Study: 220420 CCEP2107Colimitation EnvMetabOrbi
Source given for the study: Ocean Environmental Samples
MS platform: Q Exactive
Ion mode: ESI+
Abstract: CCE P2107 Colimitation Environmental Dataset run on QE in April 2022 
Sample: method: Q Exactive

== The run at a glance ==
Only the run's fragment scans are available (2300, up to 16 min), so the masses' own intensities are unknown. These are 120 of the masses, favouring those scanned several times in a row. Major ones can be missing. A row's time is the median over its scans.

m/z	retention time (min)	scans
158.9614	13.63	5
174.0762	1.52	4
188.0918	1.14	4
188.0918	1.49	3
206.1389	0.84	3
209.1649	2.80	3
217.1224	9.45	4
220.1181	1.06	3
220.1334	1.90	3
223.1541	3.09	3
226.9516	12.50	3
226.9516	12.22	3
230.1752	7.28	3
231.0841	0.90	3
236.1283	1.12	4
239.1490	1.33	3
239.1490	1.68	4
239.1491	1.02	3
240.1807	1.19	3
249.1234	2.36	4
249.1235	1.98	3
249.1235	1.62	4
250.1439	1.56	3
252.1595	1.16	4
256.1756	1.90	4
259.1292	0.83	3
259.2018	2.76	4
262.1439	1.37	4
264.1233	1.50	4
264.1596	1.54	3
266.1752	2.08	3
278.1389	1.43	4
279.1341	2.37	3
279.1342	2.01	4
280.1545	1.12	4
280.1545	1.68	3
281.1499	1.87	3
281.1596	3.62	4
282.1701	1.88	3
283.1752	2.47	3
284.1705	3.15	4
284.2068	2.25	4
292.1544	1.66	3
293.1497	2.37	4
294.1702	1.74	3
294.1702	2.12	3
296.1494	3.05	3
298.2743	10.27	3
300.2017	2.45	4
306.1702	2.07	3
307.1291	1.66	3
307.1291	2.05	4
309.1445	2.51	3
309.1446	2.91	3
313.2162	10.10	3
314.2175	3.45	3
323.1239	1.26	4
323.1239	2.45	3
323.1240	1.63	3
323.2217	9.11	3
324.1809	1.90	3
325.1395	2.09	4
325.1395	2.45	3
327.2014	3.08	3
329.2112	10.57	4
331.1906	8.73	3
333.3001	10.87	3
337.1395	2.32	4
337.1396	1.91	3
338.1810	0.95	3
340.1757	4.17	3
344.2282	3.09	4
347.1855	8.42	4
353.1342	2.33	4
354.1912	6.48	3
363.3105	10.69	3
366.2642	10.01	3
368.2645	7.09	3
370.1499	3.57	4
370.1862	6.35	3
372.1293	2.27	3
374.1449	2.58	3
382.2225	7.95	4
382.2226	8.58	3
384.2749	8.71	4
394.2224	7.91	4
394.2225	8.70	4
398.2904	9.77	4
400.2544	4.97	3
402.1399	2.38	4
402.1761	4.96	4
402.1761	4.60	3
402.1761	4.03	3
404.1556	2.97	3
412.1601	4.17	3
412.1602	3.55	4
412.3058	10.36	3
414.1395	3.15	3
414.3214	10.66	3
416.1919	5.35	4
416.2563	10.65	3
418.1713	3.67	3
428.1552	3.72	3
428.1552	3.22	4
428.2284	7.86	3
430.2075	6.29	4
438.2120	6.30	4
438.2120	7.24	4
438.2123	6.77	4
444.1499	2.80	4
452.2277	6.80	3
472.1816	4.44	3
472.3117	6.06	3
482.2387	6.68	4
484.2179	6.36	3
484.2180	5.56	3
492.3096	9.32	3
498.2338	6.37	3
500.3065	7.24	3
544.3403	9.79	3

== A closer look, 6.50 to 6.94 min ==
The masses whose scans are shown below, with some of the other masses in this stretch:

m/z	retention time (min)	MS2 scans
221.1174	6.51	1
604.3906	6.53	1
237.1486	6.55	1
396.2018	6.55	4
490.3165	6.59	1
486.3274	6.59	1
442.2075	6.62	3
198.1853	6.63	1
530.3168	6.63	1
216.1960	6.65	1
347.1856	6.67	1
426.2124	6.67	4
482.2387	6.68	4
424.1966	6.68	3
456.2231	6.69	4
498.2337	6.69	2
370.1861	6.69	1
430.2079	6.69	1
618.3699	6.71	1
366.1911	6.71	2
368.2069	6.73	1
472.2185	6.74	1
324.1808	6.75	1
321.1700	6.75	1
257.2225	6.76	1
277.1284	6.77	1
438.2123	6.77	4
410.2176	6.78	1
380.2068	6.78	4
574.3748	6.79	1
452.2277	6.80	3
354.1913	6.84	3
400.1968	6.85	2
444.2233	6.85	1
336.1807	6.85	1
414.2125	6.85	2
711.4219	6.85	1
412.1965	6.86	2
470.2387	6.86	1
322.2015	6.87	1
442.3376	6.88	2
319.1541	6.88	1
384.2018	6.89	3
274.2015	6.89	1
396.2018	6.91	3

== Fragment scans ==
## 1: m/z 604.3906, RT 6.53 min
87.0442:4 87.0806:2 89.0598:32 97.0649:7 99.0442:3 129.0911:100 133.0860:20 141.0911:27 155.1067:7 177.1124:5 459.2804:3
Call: Likely formula C27H54O13 ([M+NH4]+, ion C27H58NO13+). Estimated probability 0.95.
Chance of each structure for C27H54O13 [M+NH4]+:
CCC(C)C(=O)OCCOCCOCCOCCOCCOCCOCCOCCOCCOCCOCCO: 0.23
CC(C)CC(=O)OCCOCCOCCOCCOCCOCCOCCOCCOCCOCCOCCO (in silico): 0.06
CCCCC(=O)OCCOCCOCCOCCOCCOCCOCCOCCOCCOCCOCCO (in silico): 0.05
other: 0.66
Fragment ions:
m/z 89.0598 C4H9O2+
m/z 97.0649 C6H9O+
m/z 129.0911 C7H13O2+
m/z 133.0860 C6H13O3+
m/z 141.0911 C8H13O2+
m/z 155.1067 C9H15O2+
m/z 177.1124 C8H17O4+

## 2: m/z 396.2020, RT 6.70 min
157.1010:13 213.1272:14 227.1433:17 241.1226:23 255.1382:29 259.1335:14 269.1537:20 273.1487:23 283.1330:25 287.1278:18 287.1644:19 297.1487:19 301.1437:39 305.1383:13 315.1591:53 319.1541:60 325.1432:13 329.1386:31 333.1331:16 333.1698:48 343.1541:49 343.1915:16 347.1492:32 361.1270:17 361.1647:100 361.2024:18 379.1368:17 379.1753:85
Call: Likely formula C20H26O7 ([M+NH4]+, ion C20H30NO7+). Estimated probability 0.98.
Fragment ions:
m/z 157.1010 C12H13+
m/z 213.1272 C15H17O+
m/z 227.1433 C16H19O+
m/z 255.1382 C17H19O2+
m/z 259.1335 C16H19O3+
m/z 269.1537 C18H21O2+
m/z 273.1487 C17H21O3+
m/z 283.1330 C18H19O3+
m/z 287.1278 C17H19O4+
m/z 287.1644 C18H23O3+
m/z 297.1487 C19H21O3+
m/z 301.1437 C18H21O4+
m/z 305.1383 C17H21O5+ (loss of C3H9NO2)
m/z 315.1591 C19H23O4+
m/z 319.1541 C18H23O5+ (loss of C2H7NO2)
m/z 325.1432 C20H21O4+
m/z 329.1386 C19H21O5+
m/z 333.1331 C18H21O6+
m/z 333.1698 C19H25O5+ (loss of CH5NO2)
m/z 343.1541 C20H23O5+ (loss of 2 H2O + NH3)
m/z 347.1492 C19H23O6+
m/z 361.1647 C20H25O6+ (loss of H2O + NH3)
m/z 379.1753 C20H27O7+ (loss of NH3)

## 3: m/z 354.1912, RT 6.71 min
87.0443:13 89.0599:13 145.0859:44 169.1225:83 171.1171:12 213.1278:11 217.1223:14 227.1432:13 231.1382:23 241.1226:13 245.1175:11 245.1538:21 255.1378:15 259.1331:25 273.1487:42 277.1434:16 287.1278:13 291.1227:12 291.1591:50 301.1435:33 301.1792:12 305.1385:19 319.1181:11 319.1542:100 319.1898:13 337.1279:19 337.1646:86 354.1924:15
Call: Likely formula C18H24O6 ([M+NH4]+, ion C18H28NO6+). Estimated probability 0.99.
Fragment ions:
m/z 87.0443 C4H7O2+
m/z 89.0599 C4H9O2+
m/z 145.0859 C7H13O3+
m/z 169.1225 C10H17O2+
m/z 171.1171 C13H15+
m/z 213.1278 C15H17O+
m/z 217.1223 C14H17O2+
m/z 227.1432 C16H19O+
m/z 231.1382 C15H19O2+
m/z 241.1226 C16H17O2+
m/z 245.1175 C15H17O3+
m/z 245.1538 C16H21O2+
m/z 255.1378 C17H19O2+
m/z 259.1331 C16H19O3+
m/z 273.1487 C17H21O3+
m/z 277.1434 C16H21O4+ (loss of C2H7NO2)
m/z 287.1278 C17H19O4+
m/z 291.1227 C16H19O5+
m/z 291.1591 C17H23O4+ (loss of CH5NO2)
m/z 301.1435 C18H21O4+ (loss of 2 H2O + NH3)
m/z 305.1385 C17H21O5+
m/z 319.1542 C18H23O5+ (loss of H2O + NH3)
m/z 337.1646 C18H25O6+ (loss of NH3)
m/z 354.1924 C18H28NO6+ precursor

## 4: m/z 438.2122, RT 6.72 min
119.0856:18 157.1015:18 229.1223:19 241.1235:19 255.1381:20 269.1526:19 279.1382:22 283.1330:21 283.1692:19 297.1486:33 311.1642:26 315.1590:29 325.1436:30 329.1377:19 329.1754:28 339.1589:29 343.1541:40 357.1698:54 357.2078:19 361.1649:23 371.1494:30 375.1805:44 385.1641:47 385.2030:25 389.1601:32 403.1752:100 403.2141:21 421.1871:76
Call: Likely formula C22H28O8 ([M+NH4]+, ion C22H32NO8+). Estimated probability 0.97.
Fragment ions:
m/z 119.0856 C9H11+
m/z 157.1015 C12H13+
m/z 229.1223 C15H17O2+
m/z 241.1235 C16H17O2+
m/z 255.1381 C17H19O2+
m/z 279.1382 C19H19O2+
m/z 283.1692 C19H23O2+
m/z 297.1486 C19H21O3+
m/z 311.1642 C20H23O3+
m/z 315.1590 C19H23O4+
m/z 325.1436 C20H21O4+
m/z 329.1377 C19H21O5+
m/z 329.1754 C20H25O4+
m/z 339.1589 C21H23O4+
m/z 343.1541 C20H23O5+
m/z 357.1698 C21H25O5+
m/z 361.1649 C20H25O6+ (loss of C2H7NO2)
m/z 371.1494 C21H23O6+
m/z 375.1805 C21H27O6+ (loss of CH5NO2)
m/z 385.1641 C22H25O6+ (loss of 2 H2O + NH3)
m/z 389.1601 C21H25O7+
m/z 403.1752 C22H27O7+ (loss of H2O + NH3)
m/z 421.1871 C22H29O8+ (loss of NH3)

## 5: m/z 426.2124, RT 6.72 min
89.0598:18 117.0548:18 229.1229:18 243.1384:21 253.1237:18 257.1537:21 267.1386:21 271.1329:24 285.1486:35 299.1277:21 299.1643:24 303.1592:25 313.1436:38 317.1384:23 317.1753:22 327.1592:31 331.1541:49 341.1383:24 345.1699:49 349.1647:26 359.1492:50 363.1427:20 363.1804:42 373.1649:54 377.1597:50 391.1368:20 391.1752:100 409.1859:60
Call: Likely formula C21H28O8 ([M+NH4]+, ion C21H32NO8+). Estimated probability 0.95.
Fragment ions:
m/z 89.0598 C4H9O2+
m/z 117.0548 C5H9O3+
m/z 229.1229 C15H17O2+
m/z 243.1384 C16H19O2+
m/z 257.1537 C17H21O2+
m/z 267.1386 C18H19O2+
m/z 285.1486 C18H21O3+
m/z 299.1277 C18H19O4+
m/z 299.1643 C19H23O3+
m/z 303.1592 C18H23O4+
m/z 313.1436 C19H21O4+
m/z 317.1384 C18H21O5+
m/z 317.1753 C19H25O4+
m/z 327.1592 C20H23O4+
m/z 331.1541 C19H23O5+
m/z 341.1383 C20H21O5+
m/z 345.1699 C20H25O5+
m/z 349.1647 C19H25O6+ (loss of C2H7NO2)
m/z 359.1492 C20H23O6+
m/z 363.1804 C20H27O6+ (loss of CH5NO2)
m/z 373.1649 C21H25O6+ (loss of 2 H2O + NH3)
m/z 377.1597 C20H25O7+
m/z 391.1752 C21H27O7+ (loss of H2O + NH3)
m/z 409.1859 C21H29O8+ (loss of NH3)

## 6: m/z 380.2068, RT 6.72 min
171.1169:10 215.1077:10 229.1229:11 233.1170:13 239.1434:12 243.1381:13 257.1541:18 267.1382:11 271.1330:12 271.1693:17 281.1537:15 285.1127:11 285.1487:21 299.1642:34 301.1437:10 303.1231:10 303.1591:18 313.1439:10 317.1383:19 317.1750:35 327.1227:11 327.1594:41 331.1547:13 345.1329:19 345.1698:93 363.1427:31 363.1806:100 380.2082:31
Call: Likely formula C20H26O6 ([M+NH4]+, ion C20H30NO6+). Estimated probability 0.96.
Fragment ions:
m/z 171.1169 C13H15+
m/z 215.1077 C14H15O2+
m/z 229.1229 C15H17O2+
m/z 233.1170 C14H17O3+
m/z 239.1434 C17H19O+
m/z 243.1381 C16H19O2+
m/z 257.1541 C17H21O2+
m/z 267.1382 C18H19O2+
m/z 271.1330 C17H19O3+
m/z 271.1693 C18H23O2+
m/z 281.1537 C19H21O2+
m/z 285.1127 C17H17O4+
m/z 285.1487 C18H21O3+
m/z 299.1642 C19H23O3+
m/z 301.1437 C18H21O4+
m/z 303.1231 C17H19O5+
m/z 303.1591 C18H23O4+ (loss of C2H7NO2)
m/z 313.1439 C19H21O4+
m/z 317.1383 C18H21O5+
m/z 317.1750 C19H25O4+ (loss of CH5NO2)
m/z 327.1594 C20H23O4+ (loss of 2 H2O + NH3)
m/z 331.1547 C19H23O5+
m/z 345.1698 C20H25O5+ (loss of H2O + NH3)
m/z 363.1806 C20H27O6+ (loss of NH3)
m/z 380.2082 C20H30NO6+ precursor

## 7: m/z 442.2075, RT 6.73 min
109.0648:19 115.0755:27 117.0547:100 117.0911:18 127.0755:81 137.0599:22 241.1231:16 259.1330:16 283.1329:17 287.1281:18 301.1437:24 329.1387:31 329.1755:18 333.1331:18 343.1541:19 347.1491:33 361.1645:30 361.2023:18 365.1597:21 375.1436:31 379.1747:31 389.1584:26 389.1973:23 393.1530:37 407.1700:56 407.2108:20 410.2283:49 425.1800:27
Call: Likely formula C21H28O9 ([M+NH4]+, ion C21H32NO9+). Estimated probability 0.97.
Fragment ions:
m/z 109.0648 C7H9O+
m/z 115.0755 C6H11O2+
m/z 117.0547 C5H9O3+
m/z 117.0911 C6H13O2+
m/z 127.0755 C7H11O2+
m/z 137.0599 C8H9O2+
m/z 241.1231 C16H17O2+
m/z 259.1330 C16H19O3+
m/z 283.1329 C18H19O3+
m/z 301.1437 C18H21O4+
m/z 329.1387 C19H21O5+
m/z 329.1755 C20H25O4+
m/z 333.1331 C18H21O6+
m/z 343.1541 C20H23O5+
m/z 347.1491 C19H23O6+
m/z 361.1645 C20H25O6+
m/z 365.1597 C19H25O7+ (loss of C2H7NO2)
m/z 375.1436 C20H23O7+
m/z 379.1747 C20H27O7+ (loss of CH5NO2)
m/z 407.1700 C21H27O8+ (loss of H2O + NH3)
m/z 425.1800 C21H29O9+ (loss of NH3)

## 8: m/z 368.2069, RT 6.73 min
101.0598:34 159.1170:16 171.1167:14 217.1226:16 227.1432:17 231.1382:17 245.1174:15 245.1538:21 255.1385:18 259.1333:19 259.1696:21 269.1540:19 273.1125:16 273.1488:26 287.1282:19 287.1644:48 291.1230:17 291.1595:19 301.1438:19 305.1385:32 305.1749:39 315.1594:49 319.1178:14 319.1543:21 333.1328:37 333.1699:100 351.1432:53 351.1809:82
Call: Likely formula C19H26O6 ([M+NH4]+, ion C19H30NO6+). Estimated probability 0.97.
Fragment ions:
m/z 101.0598 C5H9O2+
m/z 159.1170 C12H15+
m/z 171.1167 C13H15+
m/z 217.1226 C14H17O2+
m/z 227.1432 C16H19O+
m/z 231.1382 C15H19O2+
m/z 245.1538 C16H21O2+
m/z 255.1385 C17H19O2+
m/z 259.1333 C16H19O3+
m/z 259.1696 C17H23O2+
m/z 269.1540 C18H21O2+
m/z 273.1125 C16H17O4+
m/z 273.1488 C17H21O3+
m/z 287.1282 C17H19O4+
m/z 287.1644 C18H23O3+
m/z 291.1230 C16H19O5+
m/z 291.1595 C17H23O4+ (loss of C2H7NO2)
m/z 301.1438 C18H21O4+
m/z 305.1385 C17H21O5+
m/z 305.1749 C18H25O4+ (loss of CH5NO2)
m/z 315.1594 C19H23O4+ (loss of 2 H2O + NH3)
m/z 319.1543 C18H23O5+
m/z 333.1699 C19H25O5+ (loss of H2O + NH3)
m/z 351.1809 C19H27O6+ (loss of NH3)

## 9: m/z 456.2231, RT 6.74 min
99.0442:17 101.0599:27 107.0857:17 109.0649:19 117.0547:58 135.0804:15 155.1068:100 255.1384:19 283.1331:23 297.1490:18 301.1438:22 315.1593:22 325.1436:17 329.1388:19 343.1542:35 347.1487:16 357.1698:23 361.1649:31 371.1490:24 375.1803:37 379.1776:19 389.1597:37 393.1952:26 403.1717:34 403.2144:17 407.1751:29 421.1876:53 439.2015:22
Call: Likely formula C22H30O9 ([M+NH4]+, ion C22H34NO9+). Estimated probability 0.90.
Fragment ions:
m/z 99.0442 C5H7O2+
m/z 101.0599 C5H9O2+
m/z 107.0857 C8H11+
m/z 109.0649 C7H9O+
m/z 117.0547 C5H9O3+
m/z 135.0804 C9H11O+
m/z 155.1068 C9H15O2+
m/z 297.1490 C19H21O3+
m/z 315.1593 C19H23O4+
m/z 325.1436 C20H21O4+
m/z 329.1388 C19H21O5+
m/z 343.1542 C20H23O5+
m/z 347.1487 C19H23O6+
m/z 357.1698 C21H25O5+
m/z 361.1649 C20H25O6+
m/z 371.1490 C21H23O6+
m/z 375.1803 C21H27O6+
m/z 389.1597 C21H25O7+

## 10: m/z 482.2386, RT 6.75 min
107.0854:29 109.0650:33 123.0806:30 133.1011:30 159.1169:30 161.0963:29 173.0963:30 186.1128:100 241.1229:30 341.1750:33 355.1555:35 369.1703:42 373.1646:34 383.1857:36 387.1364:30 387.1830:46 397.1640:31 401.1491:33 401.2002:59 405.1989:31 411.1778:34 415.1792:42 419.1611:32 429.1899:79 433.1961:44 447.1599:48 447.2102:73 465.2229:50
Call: The ion is C24H36NO9+. Estimated probability 0.99.
Fragment ions:
m/z 107.0854 C8H11+
m/z 109.0650 C7H9O+
m/z 123.0806 C8H11O+
m/z 133.1011 C10H13+
m/z 159.1169 C12H15+
m/z 161.0963 C11H13O+
m/z 173.0963 C12H13O+
m/z 186.1128 C9H16NO3+
m/z 241.1229 C16H17O2+
m/z 341.1750 C21H25O4+
m/z 369.1703 C22H25O5+
m/z 373.1646 C21H25O6+
m/z 383.1857 C23H27O5+
m/z 397.1640 C23H25O6+
m/z 405.1989 C18H31NO9+•
m/z 429.1899 C24H29O7+ (loss of 2 H2O + NH3)

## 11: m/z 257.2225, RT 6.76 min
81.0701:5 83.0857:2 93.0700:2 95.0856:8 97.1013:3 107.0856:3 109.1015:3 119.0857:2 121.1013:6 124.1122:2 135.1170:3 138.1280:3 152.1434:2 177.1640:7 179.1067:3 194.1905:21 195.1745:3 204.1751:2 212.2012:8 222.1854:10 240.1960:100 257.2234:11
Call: Likely formula C14H28N2O2 ([M+H]+, ion C14H29N2O2+). Estimated probability 0.79. Class: Fatty Acyls.
Chance of each structure:
tetradecanediamide, NC(=O)CCCCCCCCCCCCC(N)=O as [M+H]+: 0.44
13-cyanotridecanoic acid, N#CCCCCCCCCCCCCC(=O)O as [M+NH4]+: 0.07
other: 0.49
Fragment ions:
m/z 81.0701 C6H9+
m/z 95.0856 C7H11+
m/z 121.1013 C9H13+
m/z 177.1640 C13H21+
m/z 194.1905 C13H24N+ (loss of CH5NO2)
m/z 212.2012 C13H26NO+ (loss of CH3NO)
m/z 222.1854 C14H24NO+ (loss of H2O + NH3)
m/z 240.1960 C14H26NO2+ (loss of NH3)
m/z 257.2234 C14H29N2O2+ precursor

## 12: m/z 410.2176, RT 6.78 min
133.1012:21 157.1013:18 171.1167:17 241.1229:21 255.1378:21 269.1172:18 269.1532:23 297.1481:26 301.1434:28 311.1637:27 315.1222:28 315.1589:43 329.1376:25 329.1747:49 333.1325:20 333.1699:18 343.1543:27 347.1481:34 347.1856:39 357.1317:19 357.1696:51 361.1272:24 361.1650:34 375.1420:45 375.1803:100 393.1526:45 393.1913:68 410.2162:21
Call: Likely formula C21H28O7 ([M+NH4]+, ion C21H32NO7+). Estimated probability 0.98.
Fragment ions:
m/z 133.1012 C10H13+
m/z 157.1013 C12H13+
m/z 171.1167 C13H15+
m/z 269.1532 C18H21O2+
m/z 297.1481 C19H21O3+
m/z 301.1434 C18H21O4+
m/z 311.1637 C20H23O3+
m/z 315.1222 C18H19O5+
m/z 315.1589 C19H23O4+
m/z 329.1747 C20H25O4+
m/z 333.1699 C19H25O5+ (loss of C2H7NO2)
m/z 343.1543 C20H23O5+
m/z 347.1856 C20H27O5+ (loss of CH5NO2)
m/z 357.1696 C21H25O5+ (loss of 2 H2O + NH3)
m/z 361.1650 C20H25O6+
m/z 375.1803 C21H27O6+ (loss of H2O + NH3)
m/z 393.1913 C21H29O7+ (loss of NH3)
m/z 410.2162 C21H32NO7+ precursor

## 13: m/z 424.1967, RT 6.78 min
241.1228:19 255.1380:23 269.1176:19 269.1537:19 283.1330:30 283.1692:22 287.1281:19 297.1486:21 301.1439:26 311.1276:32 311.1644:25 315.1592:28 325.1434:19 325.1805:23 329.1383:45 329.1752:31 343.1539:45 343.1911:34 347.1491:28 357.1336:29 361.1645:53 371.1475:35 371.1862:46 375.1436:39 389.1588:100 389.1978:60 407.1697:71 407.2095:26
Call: Likely formula C21H26O8 ([M+NH4]+, ion C21H30NO8+). Estimated probability 0.94.
Fragment ions:
m/z 241.1228 C16H17O2+
m/z 255.1380 C17H19O2+
m/z 269.1537 C18H21O2+
m/z 283.1330 C18H19O3+
m/z 283.1692 C19H23O2+
m/z 287.1281 C17H19O4+
m/z 297.1486 C19H21O3+
m/z 301.1439 C18H21O4+
m/z 311.1276 C19H19O4+
m/z 311.1644 C20H23O3+
m/z 315.1592 C19H23O4+
m/z 325.1434 C20H21O4+
m/z 329.1383 C19H21O5+
m/z 329.1752 C20H25O4+ (loss of CH5NO4)
m/z 343.1539 C20H23O5+
m/z 347.1491 C19H23O6+ (loss of C2H7NO2)
m/z 357.1336 C20H21O6+
m/z 361.1645 C20H25O6+ (loss of CH5NO2)
m/z 375.1436 C20H23O7+
m/z 389.1588 C21H25O7+ (loss of H2O + NH3)
m/z 407.1697 C21H27O8+ (loss of NH3)

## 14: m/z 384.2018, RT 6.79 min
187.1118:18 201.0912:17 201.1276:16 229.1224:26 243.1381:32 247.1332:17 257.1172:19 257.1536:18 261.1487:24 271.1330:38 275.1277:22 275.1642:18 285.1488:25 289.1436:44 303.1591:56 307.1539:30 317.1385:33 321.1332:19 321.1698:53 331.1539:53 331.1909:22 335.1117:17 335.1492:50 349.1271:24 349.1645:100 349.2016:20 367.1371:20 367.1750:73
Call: Likely formula C19H26O7 ([M+NH4]+, ion C19H30NO7+). Estimated probability 0.98.
Fragment ions:
m/z 187.1118 C13H15O+
m/z 201.0912 C13H13O2+
m/z 201.1276 C14H17O+
m/z 243.1381 C16H19O2+
m/z 247.1332 C15H19O3+
m/z 257.1172 C16H17O3+
m/z 257.1536 C17H21O2+
m/z 261.1487 C16H21O3+
m/z 271.1330 C17H19O3+
m/z 275.1277 C16H19O4+
m/z 275.1642 C17H23O3+
m/z 285.1488 C18H21O3+
m/z 289.1436 C17H21O4+
m/z 303.1591 C18H23O4+
m/z 307.1539 C17H23O5+ (loss of C2H7NO2)
m/z 317.1385 C18H21O5+
m/z 321.1332 C17H21O6+
m/z 321.1698 C18H25O5+ (loss of CH5NO2)
m/z 331.1539 C19H23O5+ (loss of 2 H2O + NH3)
m/z 335.1492 C18H23O6+
m/z 349.1645 C19H25O6+ (loss of H2O + NH3)
m/z 367.1750 C19H27O7+ (loss of NH3)

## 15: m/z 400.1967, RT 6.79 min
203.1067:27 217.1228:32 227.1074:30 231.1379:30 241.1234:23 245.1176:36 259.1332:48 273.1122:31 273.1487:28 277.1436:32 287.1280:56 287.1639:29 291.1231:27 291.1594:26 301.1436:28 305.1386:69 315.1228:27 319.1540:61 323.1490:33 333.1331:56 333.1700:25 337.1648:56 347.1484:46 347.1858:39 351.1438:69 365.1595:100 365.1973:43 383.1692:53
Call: Likely formula C19H26O8 ([M+NH4]+, ion C19H30NO8+). Estimated probability 0.96.
Fragment ions:
m/z 203.1067 C13H15O2+
m/z 217.1228 C14H17O2+
m/z 231.1379 C15H19O2+
m/z 241.1234 C16H17O2+
m/z 259.1332 C16H19O3+
m/z 273.1122 C16H17O4+
m/z 273.1487 C17H21O3+
m/z 277.1436 C16H21O4+
m/z 287.1280 C17H19O4+
m/z 287.1639 C18H23O3+
m/z 291.1231 C16H19O5+
m/z 291.1594 C17H23O4+
m/z 301.1436 C18H21O4+
m/z 305.1386 C17H21O5+
m/z 315.1228 C18H19O5+
m/z 319.1540 C18H23O5+
m/z 323.1490 C17H23O6+ (loss of C2H7NO2)
m/z 333.1331 C18H21O6+
m/z 337.1648 C18H25O6+ (loss of CH5NO2)
m/z 347.1484 C19H23O6+ (loss of 2 H2O + NH3)
m/z 351.1438 C18H23O7+
m/z 365.1595 C19H25O7+ (loss of H2O + NH3)

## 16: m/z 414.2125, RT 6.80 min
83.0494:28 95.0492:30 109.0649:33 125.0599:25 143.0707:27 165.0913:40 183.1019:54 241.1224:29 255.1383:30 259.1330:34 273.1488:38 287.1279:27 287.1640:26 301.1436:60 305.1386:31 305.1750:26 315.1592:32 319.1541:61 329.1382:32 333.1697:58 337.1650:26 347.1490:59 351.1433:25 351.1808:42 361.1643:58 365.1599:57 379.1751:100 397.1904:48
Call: Likely formula C20H28O8 ([M+NH4]+, ion C20H32NO8+). Estimated probability 0.98.
Fragment ions:
m/z 83.0494 C5H7O+
m/z 95.0492 C6H7O+
m/z 109.0649 C7H9O+
m/z 125.0599 C7H9O2+
m/z 143.0707 C7H11O3+
m/z 165.0913 C10H13O2+
m/z 183.1019 C10H15O3+
m/z 255.1383 C17H19O2+
m/z 273.1488 C17H21O3+
m/z 287.1279 C17H19O4+
m/z 287.1640 C18H23O3+
m/z 301.1436 C18H21O4+
m/z 305.1386 C17H21O5+
m/z 305.1750 C18H25O4+
m/z 315.1592 C19H23O4+
m/z 319.1541 C18H23O5+
m/z 329.1382 C19H21O5+
m/z 333.1697 C19H25O5+
m/z 337.1650 C18H25O6+ (loss of C2H7NO2)
m/z 347.1490 C19H23O6+
m/z 351.1433 C18H23O7+
m/z 351.1808 C19H27O6+ (loss of CH5NO2)
m/z 361.1643 C20H25O6+ (loss of 2 H2O + NH3)
m/z 365.1599 C19H25O7+
m/z 379.1751 C20H27O7+ (loss of H2O + NH3)

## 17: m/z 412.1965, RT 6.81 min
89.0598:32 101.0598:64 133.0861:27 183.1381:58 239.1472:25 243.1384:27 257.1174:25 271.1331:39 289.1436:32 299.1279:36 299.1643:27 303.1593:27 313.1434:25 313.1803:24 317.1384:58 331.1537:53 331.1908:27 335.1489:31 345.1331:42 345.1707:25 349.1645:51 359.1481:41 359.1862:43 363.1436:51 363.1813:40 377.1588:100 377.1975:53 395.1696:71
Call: Likely formula C20H26O8 ([M+NH4]+, ion C20H30NO8+). Estimated probability 0.97.
Fragment ions:
m/z 89.0598 C4H9O2+
m/z 101.0598 C5H9O2+
m/z 133.0861 C6H13O3+
m/z 183.1381 C11H19O2+
m/z 243.1384 C16H19O2+
m/z 271.1331 C17H19O3+
m/z 289.1436 C17H21O4+
m/z 299.1279 C18H19O4+
m/z 299.1643 C19H23O3+
m/z 303.1593 C18H23O4+
m/z 313.1434 C19H21O4+
m/z 317.1384 C18H21O5+
m/z 331.1537 C19H23O5+
m/z 335.1489 C18H23O6+ (loss of C2H7NO2)
m/z 345.1331 C19H21O6+
m/z 349.1645 C19H25O6+ (loss of CH5NO2)
m/z 363.1436 C19H23O7+
m/z 377.1588 C20H25O7+ (loss of H2O + NH3)
m/z 395.1696 C20H27O8+ (loss of NH3)

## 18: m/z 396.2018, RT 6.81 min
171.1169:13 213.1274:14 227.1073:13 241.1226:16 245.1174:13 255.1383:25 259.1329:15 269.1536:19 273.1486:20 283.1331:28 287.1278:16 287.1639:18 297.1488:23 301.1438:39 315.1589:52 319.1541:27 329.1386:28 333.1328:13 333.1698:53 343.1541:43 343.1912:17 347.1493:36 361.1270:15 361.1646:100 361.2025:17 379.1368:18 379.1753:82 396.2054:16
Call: Likely formula C20H26O7 ([M+NH4]+, ion C20H30NO7+). Estimated probability 0.98.
Fragment ions:
m/z 171.1169 C13H15+
m/z 213.1274 C15H17O+
m/z 245.1174 C15H17O3+
m/z 255.1383 C17H19O2+
m/z 259.1329 C16H19O3+
m/z 269.1536 C18H21O2+
m/z 273.1486 C17H21O3+
m/z 283.1331 C18H19O3+
m/z 287.1278 C17H19O4+
m/z 287.1639 C18H23O3+
m/z 297.1488 C19H21O3+
m/z 301.1438 C18H21O4+
m/z 315.1589 C19H23O4+
m/z 319.1541 C18H23O5+ (loss of C2H7NO2)
m/z 329.1386 C19H21O5+
m/z 333.1328 C18H21O6+
m/z 333.1698 C19H25O5+ (loss of CH5NO2)
m/z 343.1541 C20H23O5+ (loss of 2 H2O + NH3)
m/z 347.1493 C19H23O6+
m/z 361.1646 C20H25O6+ (loss of H2O + NH3)
m/z 379.1753 C20H27O7+ (loss of NH3)
m/z 396.2054 C20H30NO7+ precursor

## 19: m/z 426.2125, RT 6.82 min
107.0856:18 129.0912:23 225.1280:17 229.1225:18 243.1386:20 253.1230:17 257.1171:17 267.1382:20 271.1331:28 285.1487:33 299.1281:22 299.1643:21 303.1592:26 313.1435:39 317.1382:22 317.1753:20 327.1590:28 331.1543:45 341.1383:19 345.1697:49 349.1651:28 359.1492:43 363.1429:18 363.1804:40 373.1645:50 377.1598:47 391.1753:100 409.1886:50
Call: Likely formula C21H28O8 ([M+NH4]+, ion C21H32NO8+). Estimated probability 0.94.
Fragment ions:
m/z 107.0856 C8H11+
m/z 129.0912 C7H13O2+
m/z 225.1280 C16H17O+
m/z 229.1225 C15H17O2+
m/z 243.1386 C16H19O2+
m/z 267.1382 C18H19O2+
m/z 285.1487 C18H21O3+
m/z 299.1281 C18H19O4+
m/z 299.1643 C19H23O3+
m/z 303.1592 C18H23O4+
m/z 313.1435 C19H21O4+
m/z 317.1382 C18H21O5+
m/z 317.1753 C19H25O4+
m/z 327.1590 C20H23O4+
m/z 331.1543 C19H23O5+
m/z 341.1383 C20H21O5+
m/z 345.1697 C20H25O5+
m/z 349.1651 C19H25O6+ (loss of C2H7NO2)
m/z 359.1492 C20H23O6+
m/z 363.1804 C20H27O6+ (loss of CH5NO2)
m/z 373.1645 C21H25O6+ (loss of 2 H2O + NH3)
m/z 377.1598 C20H25O7+
m/z 391.1753 C21H27O7+ (loss of H2O + NH3)

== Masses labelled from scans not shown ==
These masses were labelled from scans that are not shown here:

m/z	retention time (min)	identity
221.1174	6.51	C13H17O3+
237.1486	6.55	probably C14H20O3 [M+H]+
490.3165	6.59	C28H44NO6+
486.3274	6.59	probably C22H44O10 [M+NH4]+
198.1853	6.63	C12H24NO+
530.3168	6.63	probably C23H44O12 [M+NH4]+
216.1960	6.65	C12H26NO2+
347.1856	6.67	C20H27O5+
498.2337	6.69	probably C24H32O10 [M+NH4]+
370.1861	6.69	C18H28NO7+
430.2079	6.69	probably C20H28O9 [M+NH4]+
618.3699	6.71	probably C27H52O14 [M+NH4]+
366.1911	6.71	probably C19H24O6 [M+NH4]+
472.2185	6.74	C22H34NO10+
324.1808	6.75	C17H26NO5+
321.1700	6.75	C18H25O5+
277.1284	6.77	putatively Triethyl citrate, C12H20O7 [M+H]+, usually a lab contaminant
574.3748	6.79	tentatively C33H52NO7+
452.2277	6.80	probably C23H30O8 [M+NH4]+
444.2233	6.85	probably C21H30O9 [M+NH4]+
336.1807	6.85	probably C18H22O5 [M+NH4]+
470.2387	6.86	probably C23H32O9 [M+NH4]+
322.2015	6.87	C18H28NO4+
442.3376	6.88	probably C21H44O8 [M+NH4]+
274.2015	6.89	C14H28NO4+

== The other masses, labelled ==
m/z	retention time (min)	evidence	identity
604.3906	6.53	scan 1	probably C27H54O13 [M+NH4]+, in a PEG-type series, so probably a contaminant
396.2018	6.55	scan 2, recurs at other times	probably C20H26O7 [M+NH4]+ (perhaps background, or a peak's tail)
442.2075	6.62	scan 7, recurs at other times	probably C21H28O9 [M+NH4]+ (perhaps background, or a peak's tail)
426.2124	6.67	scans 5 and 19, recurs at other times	probably C21H28O8 [M+NH4]+ (perhaps background, or a peak's tail)
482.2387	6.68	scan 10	C24H36NO9+
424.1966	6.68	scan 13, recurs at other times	probably C21H26O8 [M+NH4]+ (perhaps background, or a peak's tail)
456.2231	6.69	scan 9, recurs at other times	probably C22H30O9 [M+NH4]+ (perhaps background, or a peak's tail)
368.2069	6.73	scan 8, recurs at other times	probably C19H26O6 [M+NH4]+ (perhaps background, or a peak's tail)
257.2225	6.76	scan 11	probably C14H28N2O2 [M+H]+
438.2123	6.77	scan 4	probably C22H28O8 [M+NH4]+
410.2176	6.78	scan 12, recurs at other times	probably C21H28O7 [M+NH4]+ (perhaps background, or a peak's tail)
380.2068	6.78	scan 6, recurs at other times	probably C20H26O6 [M+NH4]+ (perhaps background, or a peak's tail)
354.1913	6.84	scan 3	probably C18H24O6 [M+NH4]+
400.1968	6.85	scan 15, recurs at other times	probably C19H26O8 [M+NH4]+ (perhaps background, or a peak's tail)
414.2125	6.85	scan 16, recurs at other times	probably C20H28O8 [M+NH4]+ (perhaps background, or a peak's tail)
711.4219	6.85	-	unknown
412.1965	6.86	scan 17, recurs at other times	probably C20H26O8 [M+NH4]+ (perhaps background, or a peak's tail)
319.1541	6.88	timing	probably [M+H-H2O]+ of the molecule that gives 354.1913 (C18H24O6)
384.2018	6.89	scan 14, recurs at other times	probably C19H26O7 [M+NH4]+ (perhaps background, or a peak's tail)
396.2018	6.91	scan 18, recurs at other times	probably C20H26O7 [M+NH4]+ (perhaps background, or a peak's tail)

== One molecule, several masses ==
- At 6.84 min, 2 masses probably come from one molecule, C18H24O6: 354.1913 [M+NH4]+ and 319.1541 [M+H-H2O]+.